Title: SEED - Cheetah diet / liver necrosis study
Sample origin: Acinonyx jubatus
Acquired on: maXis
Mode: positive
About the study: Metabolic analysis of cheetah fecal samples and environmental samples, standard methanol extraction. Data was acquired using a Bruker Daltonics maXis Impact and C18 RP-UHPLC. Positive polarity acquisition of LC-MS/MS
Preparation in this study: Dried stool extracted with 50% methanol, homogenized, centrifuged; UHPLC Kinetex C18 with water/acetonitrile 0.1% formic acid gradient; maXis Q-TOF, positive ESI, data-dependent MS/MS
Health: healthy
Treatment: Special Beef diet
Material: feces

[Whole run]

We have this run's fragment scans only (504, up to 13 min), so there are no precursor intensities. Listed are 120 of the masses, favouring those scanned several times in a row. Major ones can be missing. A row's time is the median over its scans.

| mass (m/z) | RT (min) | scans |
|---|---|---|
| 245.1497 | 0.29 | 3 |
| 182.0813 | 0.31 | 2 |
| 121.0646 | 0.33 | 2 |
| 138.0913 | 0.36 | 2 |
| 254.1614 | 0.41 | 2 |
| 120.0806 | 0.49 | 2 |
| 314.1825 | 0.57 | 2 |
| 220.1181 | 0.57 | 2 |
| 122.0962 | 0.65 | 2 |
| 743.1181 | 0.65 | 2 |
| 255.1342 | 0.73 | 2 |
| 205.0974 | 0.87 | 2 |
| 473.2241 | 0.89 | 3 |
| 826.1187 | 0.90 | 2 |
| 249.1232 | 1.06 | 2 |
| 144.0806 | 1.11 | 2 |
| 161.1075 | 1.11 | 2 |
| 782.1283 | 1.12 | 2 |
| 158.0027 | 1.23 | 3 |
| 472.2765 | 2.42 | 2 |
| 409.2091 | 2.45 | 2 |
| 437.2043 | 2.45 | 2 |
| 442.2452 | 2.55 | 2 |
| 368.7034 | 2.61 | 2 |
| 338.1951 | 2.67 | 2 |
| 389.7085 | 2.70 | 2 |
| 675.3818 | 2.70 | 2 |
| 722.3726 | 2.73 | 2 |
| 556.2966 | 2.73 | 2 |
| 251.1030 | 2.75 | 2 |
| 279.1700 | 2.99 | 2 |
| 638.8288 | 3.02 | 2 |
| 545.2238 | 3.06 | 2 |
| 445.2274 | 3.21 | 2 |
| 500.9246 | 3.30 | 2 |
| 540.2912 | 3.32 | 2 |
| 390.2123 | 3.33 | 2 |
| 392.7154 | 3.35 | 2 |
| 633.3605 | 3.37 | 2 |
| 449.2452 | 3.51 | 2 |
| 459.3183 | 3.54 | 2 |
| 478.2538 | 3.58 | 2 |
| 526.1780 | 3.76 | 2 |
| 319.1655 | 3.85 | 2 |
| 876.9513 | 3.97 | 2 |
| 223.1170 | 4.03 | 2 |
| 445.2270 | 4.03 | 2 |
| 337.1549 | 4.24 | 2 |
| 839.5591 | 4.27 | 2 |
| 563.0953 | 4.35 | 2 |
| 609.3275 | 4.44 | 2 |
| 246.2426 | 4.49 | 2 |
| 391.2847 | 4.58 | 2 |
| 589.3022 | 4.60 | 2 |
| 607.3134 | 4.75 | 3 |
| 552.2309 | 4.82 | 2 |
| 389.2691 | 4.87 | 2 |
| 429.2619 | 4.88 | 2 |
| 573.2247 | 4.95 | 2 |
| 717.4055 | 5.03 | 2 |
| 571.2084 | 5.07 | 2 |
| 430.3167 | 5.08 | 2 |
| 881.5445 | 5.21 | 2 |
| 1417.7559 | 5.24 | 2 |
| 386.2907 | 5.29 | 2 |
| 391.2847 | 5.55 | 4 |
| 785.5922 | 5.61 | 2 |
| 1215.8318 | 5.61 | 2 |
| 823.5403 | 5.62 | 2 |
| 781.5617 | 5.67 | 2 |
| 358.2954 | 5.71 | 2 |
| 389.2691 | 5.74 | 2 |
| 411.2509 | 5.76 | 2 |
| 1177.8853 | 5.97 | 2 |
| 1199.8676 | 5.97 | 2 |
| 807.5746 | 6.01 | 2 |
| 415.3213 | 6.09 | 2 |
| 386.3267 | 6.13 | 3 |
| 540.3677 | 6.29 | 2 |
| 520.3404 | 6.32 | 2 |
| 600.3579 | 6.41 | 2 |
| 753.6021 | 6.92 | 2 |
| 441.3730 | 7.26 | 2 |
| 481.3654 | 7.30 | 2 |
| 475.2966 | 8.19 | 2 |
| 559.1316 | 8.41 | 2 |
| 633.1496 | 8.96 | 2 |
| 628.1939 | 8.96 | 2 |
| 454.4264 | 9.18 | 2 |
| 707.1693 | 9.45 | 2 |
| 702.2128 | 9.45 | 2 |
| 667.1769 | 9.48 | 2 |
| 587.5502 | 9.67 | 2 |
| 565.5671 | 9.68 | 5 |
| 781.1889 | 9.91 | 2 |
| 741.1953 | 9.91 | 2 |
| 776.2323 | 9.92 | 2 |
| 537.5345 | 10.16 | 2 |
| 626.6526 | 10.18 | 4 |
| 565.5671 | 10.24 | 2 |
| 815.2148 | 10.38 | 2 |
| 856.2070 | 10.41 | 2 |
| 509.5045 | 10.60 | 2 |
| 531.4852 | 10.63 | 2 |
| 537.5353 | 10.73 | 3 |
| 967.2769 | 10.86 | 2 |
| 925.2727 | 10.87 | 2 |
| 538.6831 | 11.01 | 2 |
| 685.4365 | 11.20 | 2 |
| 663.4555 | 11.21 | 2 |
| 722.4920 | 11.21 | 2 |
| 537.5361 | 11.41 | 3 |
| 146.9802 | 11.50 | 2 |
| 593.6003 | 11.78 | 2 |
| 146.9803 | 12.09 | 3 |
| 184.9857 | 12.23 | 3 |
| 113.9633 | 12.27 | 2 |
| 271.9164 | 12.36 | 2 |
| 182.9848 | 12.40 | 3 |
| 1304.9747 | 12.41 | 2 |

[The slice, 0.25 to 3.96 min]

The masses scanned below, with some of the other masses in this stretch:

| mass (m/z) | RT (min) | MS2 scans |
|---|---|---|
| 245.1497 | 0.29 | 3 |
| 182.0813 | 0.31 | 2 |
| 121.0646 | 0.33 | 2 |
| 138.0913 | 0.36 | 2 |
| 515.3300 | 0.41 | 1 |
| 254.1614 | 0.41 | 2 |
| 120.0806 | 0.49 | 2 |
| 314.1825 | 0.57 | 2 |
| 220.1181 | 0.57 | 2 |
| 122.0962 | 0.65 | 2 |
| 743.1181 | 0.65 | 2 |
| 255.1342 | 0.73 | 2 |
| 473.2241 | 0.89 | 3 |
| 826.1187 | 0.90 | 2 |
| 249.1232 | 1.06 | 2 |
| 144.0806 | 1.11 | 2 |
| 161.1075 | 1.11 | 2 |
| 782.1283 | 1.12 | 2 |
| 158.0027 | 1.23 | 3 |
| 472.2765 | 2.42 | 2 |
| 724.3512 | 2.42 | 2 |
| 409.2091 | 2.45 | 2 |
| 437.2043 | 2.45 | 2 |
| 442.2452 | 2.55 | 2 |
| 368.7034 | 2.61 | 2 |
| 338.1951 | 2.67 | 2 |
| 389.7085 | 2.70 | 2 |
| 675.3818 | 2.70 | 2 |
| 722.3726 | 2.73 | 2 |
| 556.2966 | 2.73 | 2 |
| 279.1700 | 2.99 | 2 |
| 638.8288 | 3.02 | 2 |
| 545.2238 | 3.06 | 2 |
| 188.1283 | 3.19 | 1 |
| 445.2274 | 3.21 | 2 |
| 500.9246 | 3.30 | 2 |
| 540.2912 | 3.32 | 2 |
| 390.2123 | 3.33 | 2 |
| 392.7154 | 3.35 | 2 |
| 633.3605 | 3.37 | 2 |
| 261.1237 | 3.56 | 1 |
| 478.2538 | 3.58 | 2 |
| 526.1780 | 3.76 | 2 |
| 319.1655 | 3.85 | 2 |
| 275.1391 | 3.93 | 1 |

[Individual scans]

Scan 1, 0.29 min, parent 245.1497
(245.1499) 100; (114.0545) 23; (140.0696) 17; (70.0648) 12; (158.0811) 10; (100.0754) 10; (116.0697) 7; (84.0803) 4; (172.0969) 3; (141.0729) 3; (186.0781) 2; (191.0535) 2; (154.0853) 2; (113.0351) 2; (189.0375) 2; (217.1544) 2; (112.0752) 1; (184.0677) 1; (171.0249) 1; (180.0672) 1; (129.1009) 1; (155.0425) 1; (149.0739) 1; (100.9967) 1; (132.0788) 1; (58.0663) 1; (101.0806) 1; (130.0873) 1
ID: Likely formula C11H21N2O4 ([M]+, ion C11H21N2O4+). Likely class: Carboxylic acids and derivatives.
Assigned peaks: 70.0648: C4H8N+ loss of C7H13NO4; 84.0803: C5H10N+ loss of C6H11NO4; 100.0754: C5H10NO+ loss of C6H11NO3; 112.0752: C6H10NO+ loss of C5H11NO3; 113.0351: C4H5N2O2+ loss of C7H16O2; 114.0545: C5H8NO2+ loss of C6H13NO2; 116.0697: C5H10NO2+ loss of C6H11NO2; 140.0696: C7H10NO2+ loss of C4H11NO2; 154.0853: C8H12NO2+ loss of C3H9NO2; 158.0811: C7H12NO3+ loss of C4H9NO; 172.0969: C8H14NO3+ loss of C3H7NO; 217.1544: C10H21N2O3+ loss of CO; 245.1499: precursor
Possible structures for C11H21N2O4 [M]+ (probability): C[N+](C)(C)C(CO)C(=O)N1CCCC1C(=O)O (in silico), p=0.18; none of these, p=0.82

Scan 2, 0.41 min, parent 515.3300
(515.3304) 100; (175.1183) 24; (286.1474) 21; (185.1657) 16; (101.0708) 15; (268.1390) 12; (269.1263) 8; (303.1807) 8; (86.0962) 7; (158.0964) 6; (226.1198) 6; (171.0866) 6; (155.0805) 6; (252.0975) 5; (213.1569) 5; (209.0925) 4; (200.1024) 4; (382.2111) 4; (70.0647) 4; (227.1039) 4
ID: Likely formula C22H42N8O6 ([M+H]+, ion C22H43N8O6+). Likely class: Polypeptides.
Assigned peaks: 70.0647: C4H8N+; 86.0962: C5H12N+; 101.0708: C4H9N2O+; 155.0805: C7H11N2O2+; 158.0964: C11H12N+; 171.0866: C6H11N4O2+; 175.1183: C6H15N4O2+; 200.1024: C8H14N3O3+; 209.0925: C10H13N2O3+; 226.1198: C12H18O4+•; 227.1039: C11H11N6+; 252.0975: C11H14N3O4+; 268.1390: C9H16N8O2+•; 269.1263: C12H13N8+; 303.1807: C15H27O6+; 382.2111: C20H26N6O2+•; 515.3304: precursor
Possible structures for C22H42N8O6 [M+H]+ (probability): CC(C)CC(NC(=O)C(N)C(C)C)C(=O)NC(CCC(N)=O)C(=O)NC(CCCNC(=N)N)C(=O)O (in silico), p=0.10; CCC(C)C(NC(=O)C(N)C(C)C)C(=O)NC(CCC(N)=O)C(=O)NC(CCCNC(=N)N)C(=O)O (in silico), p=0.03; none of these, p=0.87

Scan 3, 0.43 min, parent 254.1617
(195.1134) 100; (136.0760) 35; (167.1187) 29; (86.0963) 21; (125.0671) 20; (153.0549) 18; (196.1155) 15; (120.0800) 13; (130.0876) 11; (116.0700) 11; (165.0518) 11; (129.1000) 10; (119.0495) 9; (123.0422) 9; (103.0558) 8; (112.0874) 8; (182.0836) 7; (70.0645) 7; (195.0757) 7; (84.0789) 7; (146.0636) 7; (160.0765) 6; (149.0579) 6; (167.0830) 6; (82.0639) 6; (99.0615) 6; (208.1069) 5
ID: Tentatively Verpacamide A, NC(N)=NCCCC1NC(=O)C2CCCN2C1=O or a related isomer (C11H19N5O2, [M+H]+). Likely class: Carboxylic acids and derivatives.
Assigned peaks: 70.0645: C4H8N+ loss of C7H12N4O2; 86.0963: C5H12N+ loss of C6H8N4O2; 112.0874: C5H10N3+ loss of C6H10N2O2; 116.0700: C5H10NO2+ loss of C6H10N4; 119.0495: C8H7O+ loss of C3H13N5O; 120.0800: C8H10N+ loss of C3H10N4O2; 136.0760: C8H10NO+ loss of C3H10N4O; 167.1187: C9H15N2O+ loss of C2H5N3O; 195.1134: C10H15N2O2+ loss of CH5N3; 208.1069: C10H14N3O2+ loss of CH6N2

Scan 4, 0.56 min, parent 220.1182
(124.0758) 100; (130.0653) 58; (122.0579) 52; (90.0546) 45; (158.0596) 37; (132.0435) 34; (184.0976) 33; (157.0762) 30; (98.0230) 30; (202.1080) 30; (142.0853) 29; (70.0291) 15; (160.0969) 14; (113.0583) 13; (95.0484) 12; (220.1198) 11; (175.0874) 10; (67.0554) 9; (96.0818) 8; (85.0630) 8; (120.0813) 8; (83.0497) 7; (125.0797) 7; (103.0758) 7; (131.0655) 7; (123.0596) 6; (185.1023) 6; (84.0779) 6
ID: Tentatively pantothenic acid, CC(C)(CO)C(O)C(=O)NCCC(=O)O (C9H17NO5, [M+H]+). Likely class: Organooxygen compounds.
Assigned peaks: 70.0291: C3H4NO+ loss of C6H14O4; 83.0497: C5H7O+ loss of C4H11NO4; 90.0546: C3H8NO2+ loss of C6H10O3; 95.0484: C6H7O+; 98.0230: C4H4NO2+; 103.0758: C5H11O2+ loss of C4H7NO3; 120.0813: C8H10N+; 124.0758: C7H10NO+; 130.0653: C9H8N+; 132.0435: C8H6NO+; 142.0853: C7H12NO2+ loss of C2H6O3; 160.0969: C7H14NO3+ loss of C2H4O2; 202.1080: C9H16NO4+ loss of H2O; 220.1198: precursor
Possible structures for C9H17NO5 [M+H]+ (probability): pantothenic acid, CC(C)(CO)C(O)C(=O)NCCC(=O)O, p=0.64; 3-[(3,5-dihydroxy-3-methylpentanoyl)amino]propanoic acid, CC(O)(CCO)CC(=O)NCCC(=O)O, p=0.06; 3-[(2,4-dihydroxy-4-methylpentanoyl)amino]propanoic acid, CC(C)(O)CC(O)C(=O)NCCC(=O)O, p=0.05; 2-[(2,4-dihydroxy-4-methylpentanoyl)amino]propanoic acid, CC(NC(=O)C(O)CC(C)(C)O)C(=O)O, p=0.04; none of these, p=0.21

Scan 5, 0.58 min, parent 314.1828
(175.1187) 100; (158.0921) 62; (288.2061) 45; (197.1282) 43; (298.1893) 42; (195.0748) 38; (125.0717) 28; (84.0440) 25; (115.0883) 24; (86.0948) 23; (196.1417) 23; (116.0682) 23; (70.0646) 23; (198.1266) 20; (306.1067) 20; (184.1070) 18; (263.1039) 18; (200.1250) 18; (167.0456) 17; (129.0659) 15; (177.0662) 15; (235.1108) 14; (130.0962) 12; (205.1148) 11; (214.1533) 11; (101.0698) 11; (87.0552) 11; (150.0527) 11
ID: Low-mass fragments fit 158.0921 C6H12N3O2+, 129.0659 C5H9N2O2+, 87.0552 C3H7N2O+, 84.0440 C4H6NO+, 70.0646 C4H8N+. Formula: undetermined. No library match.

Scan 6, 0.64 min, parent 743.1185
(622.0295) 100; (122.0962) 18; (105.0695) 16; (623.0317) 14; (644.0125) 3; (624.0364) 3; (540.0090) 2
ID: Low-mass fragments fit 122.0962 C8H12N+, 105.0695 C8H9+. Formula: undetermined. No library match.

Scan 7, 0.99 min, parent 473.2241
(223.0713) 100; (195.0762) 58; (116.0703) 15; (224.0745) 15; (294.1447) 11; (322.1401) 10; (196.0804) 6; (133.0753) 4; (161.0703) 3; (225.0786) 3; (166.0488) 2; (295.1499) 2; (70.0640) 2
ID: Low-mass fragments fit 116.0703 C5H10NO2+. Formula candidates: C20H33N4O9+ 0.11. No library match.

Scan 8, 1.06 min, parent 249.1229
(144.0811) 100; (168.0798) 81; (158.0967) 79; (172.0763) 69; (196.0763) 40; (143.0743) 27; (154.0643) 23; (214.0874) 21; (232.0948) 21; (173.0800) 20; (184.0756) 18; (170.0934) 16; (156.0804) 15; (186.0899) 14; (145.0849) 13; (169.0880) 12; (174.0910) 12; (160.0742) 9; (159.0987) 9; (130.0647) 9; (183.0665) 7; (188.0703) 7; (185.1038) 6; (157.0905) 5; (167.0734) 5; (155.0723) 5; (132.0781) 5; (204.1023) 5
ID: Likely formula C13H16N2O3 ([M+H]+, ion C13H17N2O3+).
Assigned peaks: 130.0647: C9H8N+ loss of C4H9NO3; 144.0811: C10H10N+ loss of C3H7NO3; 154.0643: C11H8N+; 156.0804: C11H10N+ loss of C2H7NO3; 158.0967: C11H12N+ loss of C2H5NO3; 168.0798: C12H10N+; 169.0880: C12H11N+•; 172.0763: C11H10NO+ loss of C2H7NO2; 174.0910: C11H12NO+ loss of C2H5NO2; 184.0756: C12H10NO+; 188.0703: C11H10NO2+ loss of C2H7NO; 196.0763: C13H10NO+ loss of 2 H2O + NH3; 204.1023: C12H14NO2+ loss of CH3NO
Possible structures for C13H16N2O3 [M+H]+ (probability): 2-amino-3-[2-(2-hydroxyethyl)-1H-indol-3-yl]propanoic acid, NC(Cc1c(CCO)[nH]c2ccccc12)C(=O)O, p=0.26; NC(CC12COCC1Nc1ccccc12)C(=O)O, p=0.06; NC(CC12CCOC1Nc1ccccc12)C(=O)O, p=0.04; NC(CC12OCCC1Nc1ccccc12)C(=O)O, p=0.04; none of these, p=0.60

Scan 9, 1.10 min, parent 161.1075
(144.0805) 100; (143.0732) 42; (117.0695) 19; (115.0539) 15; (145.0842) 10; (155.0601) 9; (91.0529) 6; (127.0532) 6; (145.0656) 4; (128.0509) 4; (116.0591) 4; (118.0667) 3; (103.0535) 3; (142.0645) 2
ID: [M+H]+ of C10H12N2, probably Tryptamine, NCCc1c[nH]c2ccccc12.
Assigned peaks: 115.0539: C9H7+ loss of CH6N2; 117.0695: C9H9+ loss of CH4N2; 143.0732: C10H9N+•; 144.0805: C10H10N+ loss of NH3
Possible structures for C10H12N2 [M+H]+ (probability): Tryptamine, NCCc1c[nH]c2ccccc12, p=0.83; none of these, p=0.17

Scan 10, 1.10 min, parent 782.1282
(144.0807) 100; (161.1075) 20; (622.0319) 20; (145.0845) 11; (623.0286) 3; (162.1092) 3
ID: Low-mass fragments fit 161.1075 C10H13N2+, 144.0807 C10H10N+. Formula: undetermined. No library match.

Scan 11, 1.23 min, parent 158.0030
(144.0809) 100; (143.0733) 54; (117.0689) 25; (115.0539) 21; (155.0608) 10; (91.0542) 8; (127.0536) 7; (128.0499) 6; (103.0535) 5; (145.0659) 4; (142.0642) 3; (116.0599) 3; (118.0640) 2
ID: Formula: undetermined. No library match.

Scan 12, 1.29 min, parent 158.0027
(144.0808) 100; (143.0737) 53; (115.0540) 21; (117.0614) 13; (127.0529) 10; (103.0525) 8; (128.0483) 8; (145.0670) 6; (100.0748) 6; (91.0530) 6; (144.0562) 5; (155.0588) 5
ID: Formula: undetermined. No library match.

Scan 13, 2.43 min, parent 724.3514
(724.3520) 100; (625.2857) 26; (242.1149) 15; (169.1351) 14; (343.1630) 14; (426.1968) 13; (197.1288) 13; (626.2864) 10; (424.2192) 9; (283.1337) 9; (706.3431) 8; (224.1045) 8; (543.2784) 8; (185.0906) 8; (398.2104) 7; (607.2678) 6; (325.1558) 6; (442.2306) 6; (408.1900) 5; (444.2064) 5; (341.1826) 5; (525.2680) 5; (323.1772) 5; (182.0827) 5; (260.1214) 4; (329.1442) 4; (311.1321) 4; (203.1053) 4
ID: Likely formula C32H49N7O12 ([M+H]+, ion C32H50N7O12+). A better scan would help confirm this.
Assigned peaks: 182.0827: C12H10N2+•; 185.0906: C6H11N5O2+•; 197.1288: C10H17N2O2+; 203.1053: C11H13N3O+•; 242.1149: C11H12N7+; 260.1214: C8H16N6O4+•; 283.1337: C18H19O3+; 325.1558: C22H19N3+•; 398.2104: C27H28NO2+; 424.2192: C19H30N5O6+; 444.2064: C17H34NO12+; 724.3520: precursor
Possible structures for C32H49N7O12 [M+H]+ (probability): CC(C)C(N)C(=O)N1CCCC1C(=O)NC(CO)C(=O)NCC(=O)NC(C(=O)NC(C(=O)NC(Cc1ccc(O)cc1)C(=O)O)C(C)O)C(C)O (in silico), p=0.15; none of these, p=0.85

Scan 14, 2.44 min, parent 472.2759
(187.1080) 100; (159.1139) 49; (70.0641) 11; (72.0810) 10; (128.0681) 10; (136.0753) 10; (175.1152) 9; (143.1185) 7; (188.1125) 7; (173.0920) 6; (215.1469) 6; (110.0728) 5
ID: Best ion formula, uncertain: C21H38N5O7+.
Assigned peaks: 70.0641: C4H8N+; 72.0810: C4H10N+; 136.0753: C8H10NO+; 143.1185: C7H15N2O+; 173.0920: C7H13N2O3+; 187.1080: C8H15N2O3+

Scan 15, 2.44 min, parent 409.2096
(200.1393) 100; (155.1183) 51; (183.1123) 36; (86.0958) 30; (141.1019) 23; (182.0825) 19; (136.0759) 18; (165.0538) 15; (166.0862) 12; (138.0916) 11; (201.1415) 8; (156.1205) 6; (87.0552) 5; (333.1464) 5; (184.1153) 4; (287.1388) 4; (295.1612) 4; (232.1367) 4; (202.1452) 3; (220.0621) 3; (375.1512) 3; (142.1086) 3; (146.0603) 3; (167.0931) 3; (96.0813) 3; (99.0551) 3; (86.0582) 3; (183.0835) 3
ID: Tentatively Asn-Leu-Tyr, CC(C)CC(NC(=O)C(N)CC(N)=O)C(=O)NC(Cc1ccc(O)cc1)C(=O)O or a related isomer (C19H28N4O6, [M+H]+). Likely class: Polypeptides.
Assigned peaks: 86.0958: C5H12N+; 87.0552: C3H7N2O+; 136.0759: C8H10NO+; 138.0916: C8H12NO+; 141.1019: C7H13N2O+; 155.1183: C8H15N2O+; 165.0538: C9H9O3+; 166.0862: C9H12NO2+; 183.1123: C9H15N2O2+; 200.1393: C9H18N3O2+
Possible structures for C19H28N4O6 [M+H]+ (probability): Asn-Leu-Tyr, CC(C)CC(NC(=O)C(N)CC(N)=O)C(=O)NC(Cc1ccc(O)cc1)C(=O)O, p=0.42; Asn-Ile-Tyr, CCC(C)C(NC(=O)C(N)CC(N)=O)C(=O)NC(Cc1ccc(O)cc1)C(=O)O, p=0.10; none of these, p=0.48

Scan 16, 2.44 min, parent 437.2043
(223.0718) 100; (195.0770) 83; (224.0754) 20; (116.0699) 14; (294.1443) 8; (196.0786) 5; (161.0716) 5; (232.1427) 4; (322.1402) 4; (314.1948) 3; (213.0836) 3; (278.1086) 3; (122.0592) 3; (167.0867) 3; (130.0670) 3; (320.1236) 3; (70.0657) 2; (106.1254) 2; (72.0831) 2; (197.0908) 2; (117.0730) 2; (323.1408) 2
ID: Best ion formula, uncertain: C20H29N4O7+.
Assigned peaks: 116.0699: C5H10NO2+; 161.0716: C9H9N2O+; 195.0770: C9H11N2O3+; 223.0718: C10H11N2O4+; 294.1443: C14H20N3O4+ loss of C6H9NO3

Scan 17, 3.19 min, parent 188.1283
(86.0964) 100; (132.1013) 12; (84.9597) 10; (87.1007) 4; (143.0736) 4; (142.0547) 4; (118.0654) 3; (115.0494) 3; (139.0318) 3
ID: Likely formula C9H17NO3 ([M+H]+, ion C9H18NO3+).
Assigned peaks: 86.0964: C5H12N+ loss of C4H6O3; 132.1013: C6H14NO2+ loss of C3H4O
Possible structures for C9H17NO3 [M+H]+ (probability): 4-methyl-2-(propanoylamino)pentanoic acid, CCC(=O)NC(CC(C)C)C(=O)O, p=0.14; none of these, p=0.86

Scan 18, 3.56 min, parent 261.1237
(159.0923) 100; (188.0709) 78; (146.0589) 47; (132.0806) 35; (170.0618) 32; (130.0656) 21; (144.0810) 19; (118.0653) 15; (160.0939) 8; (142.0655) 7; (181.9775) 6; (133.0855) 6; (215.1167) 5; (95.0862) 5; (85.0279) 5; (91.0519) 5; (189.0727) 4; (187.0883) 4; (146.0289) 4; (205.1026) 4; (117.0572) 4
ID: Likely formula C14H16N2O3 ([M+H]+, ion C14H17N2O3+). Likely class: Carboxylic acids and derivatives.
Assigned peaks: 85.0279: C4H5O2+ loss of C10H12N2O; 95.0862: C7H11+ loss of C7H6N2O3; 118.0653: C8H8N+ loss of C6H9NO3; 130.0656: C9H8N+ loss of C5H9NO3; 132.0806: C9H10N+ loss of C5H7NO3; 142.0655: C10H8N+ loss of C4H9NO3; 144.0810: C10H10N+ loss of C4H7NO3; 159.0923: C10H11N2+ loss of C4H6O3; 188.0709: C11H10NO2+ loss of C3H7NO; 215.1167: C13H15N2O+ loss of CH2O2
Possible structures for C14H16N2O3 [M+H]+ (probability): 3-(1H-indol-3-yl)-2-(propanoylamino)propanoic acid, CCC(=O)NC(Cc1c[nH]c2ccccc12)C(=O)O (in silico), p=0.12; none of these, p=0.88

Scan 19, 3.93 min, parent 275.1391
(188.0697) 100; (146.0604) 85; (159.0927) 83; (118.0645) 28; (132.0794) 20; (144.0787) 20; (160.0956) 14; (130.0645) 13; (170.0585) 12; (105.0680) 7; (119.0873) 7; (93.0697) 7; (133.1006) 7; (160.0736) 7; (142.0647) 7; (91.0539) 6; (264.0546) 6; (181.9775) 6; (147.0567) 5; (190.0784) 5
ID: Likely formula C15H18N2O3 ([M+H]+, ion C15H19N2O3+). Likely class: Carboxylic acids and derivatives.
Assigned peaks: 91.0539: C7H7+ loss of C8H12N2O3; 93.0697: C7H9+ loss of C8H10N2O3; 118.0645: C8H8N+ loss of C7H11NO3; 130.0645: C9H8N+ loss of C6H11NO3; 133.1006: C10H13+ loss of C5H6N2O3; 142.0647: C10H8N+ loss of C5H11NO3; 146.0604: C9H8NO+ loss of C6H11NO2; 188.0697: C11H10NO2+ loss of C4H9NO
Possible structures for C15H18N2O3 [M+H]+ (probability): C4:0 N-Acyl Tryptophan, CCCC(=O)NC(Cc1c[nH]c2ccccc12)C(=O)O (in silico), p=0.07; 3-(1H-indol-3-yl)-2-(2-methylpropanamido)propanoic acid, CC(C)C(=O)NC(Cc1c[nH]c2ccccc12)C(=O)O, p=0.05; none of these, p=0.88

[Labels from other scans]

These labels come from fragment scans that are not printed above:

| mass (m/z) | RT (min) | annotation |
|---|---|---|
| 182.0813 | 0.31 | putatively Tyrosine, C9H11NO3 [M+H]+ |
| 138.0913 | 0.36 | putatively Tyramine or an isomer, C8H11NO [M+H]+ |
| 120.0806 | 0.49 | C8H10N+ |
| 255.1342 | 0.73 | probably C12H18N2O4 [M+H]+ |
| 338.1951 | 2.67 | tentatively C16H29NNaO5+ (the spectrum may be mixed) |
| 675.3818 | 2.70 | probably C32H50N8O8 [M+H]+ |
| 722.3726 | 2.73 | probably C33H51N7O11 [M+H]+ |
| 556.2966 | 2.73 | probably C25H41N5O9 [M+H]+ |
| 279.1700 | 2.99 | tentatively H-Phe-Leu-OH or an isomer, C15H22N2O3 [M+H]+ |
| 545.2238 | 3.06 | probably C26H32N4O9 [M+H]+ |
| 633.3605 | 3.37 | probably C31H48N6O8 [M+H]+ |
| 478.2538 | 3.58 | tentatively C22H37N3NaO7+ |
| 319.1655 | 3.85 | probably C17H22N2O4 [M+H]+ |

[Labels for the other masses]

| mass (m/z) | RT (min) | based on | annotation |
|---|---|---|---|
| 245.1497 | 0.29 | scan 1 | probably C11H21N2O4 [M]+ |
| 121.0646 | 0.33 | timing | probably [M+H-NH3]+ of the molecule that gives 138.0913 (putatively Tyramine or an isomer) |
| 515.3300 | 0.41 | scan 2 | probably C22H42N8O6 [M+H]+ |
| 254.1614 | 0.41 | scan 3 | tentatively Verpacamide A or an isomer, C11H19N5O2 [M+H]+ |
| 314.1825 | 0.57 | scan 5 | no label |
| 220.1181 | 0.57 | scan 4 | tentatively pantothenic acid, C9H17NO5 [M+H]+ |
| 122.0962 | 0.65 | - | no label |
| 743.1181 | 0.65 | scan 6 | no label |
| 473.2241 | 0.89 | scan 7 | no label |
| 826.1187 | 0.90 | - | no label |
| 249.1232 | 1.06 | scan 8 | probably C13H16N2O3 [M+H]+ |
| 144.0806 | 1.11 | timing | probably [M+H-NH3]+ of the molecule that gives 161.1075 (likely Tryptamine) |
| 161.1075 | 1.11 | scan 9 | likely Tryptamine, C10H12N2 [M+H]+ |
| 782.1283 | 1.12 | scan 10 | no label |
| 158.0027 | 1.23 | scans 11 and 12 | no label |
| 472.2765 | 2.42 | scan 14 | tentatively C21H38N5O7+ |
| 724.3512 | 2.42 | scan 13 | probably C32H49N7O12 [M+H]+ |
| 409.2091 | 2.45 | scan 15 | tentatively Asn-Leu-Tyr or an isomer, C19H28N4O6 [M+H]+ |
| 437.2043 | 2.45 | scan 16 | tentatively C20H29N4O7+ |
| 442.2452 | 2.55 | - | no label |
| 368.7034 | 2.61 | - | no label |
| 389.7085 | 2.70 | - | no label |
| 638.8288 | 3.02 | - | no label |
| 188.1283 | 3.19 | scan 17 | probably C9H17NO3 [M+H]+ |
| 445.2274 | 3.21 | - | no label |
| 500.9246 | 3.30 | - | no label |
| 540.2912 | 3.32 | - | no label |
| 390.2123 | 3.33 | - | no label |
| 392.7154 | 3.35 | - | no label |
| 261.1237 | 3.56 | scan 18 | probably C14H16N2O3 [M+H]+ |
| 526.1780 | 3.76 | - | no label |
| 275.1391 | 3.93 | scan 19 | probably C15H18N2O3 [M+H]+ |

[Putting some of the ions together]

- At 0.36 min, 2 masses probably come from one molecule, putatively Tyramine or an isomer (C8H11NO): 138.0913 [M+H]+ and 121.0646 [M+H-NH3]+.
- At 1.11 min, 2 masses probably come from one molecule, likely Tryptamine (C10H12N2): 161.1075 [M+H]+ and 144.0806 [M+H-NH3]+.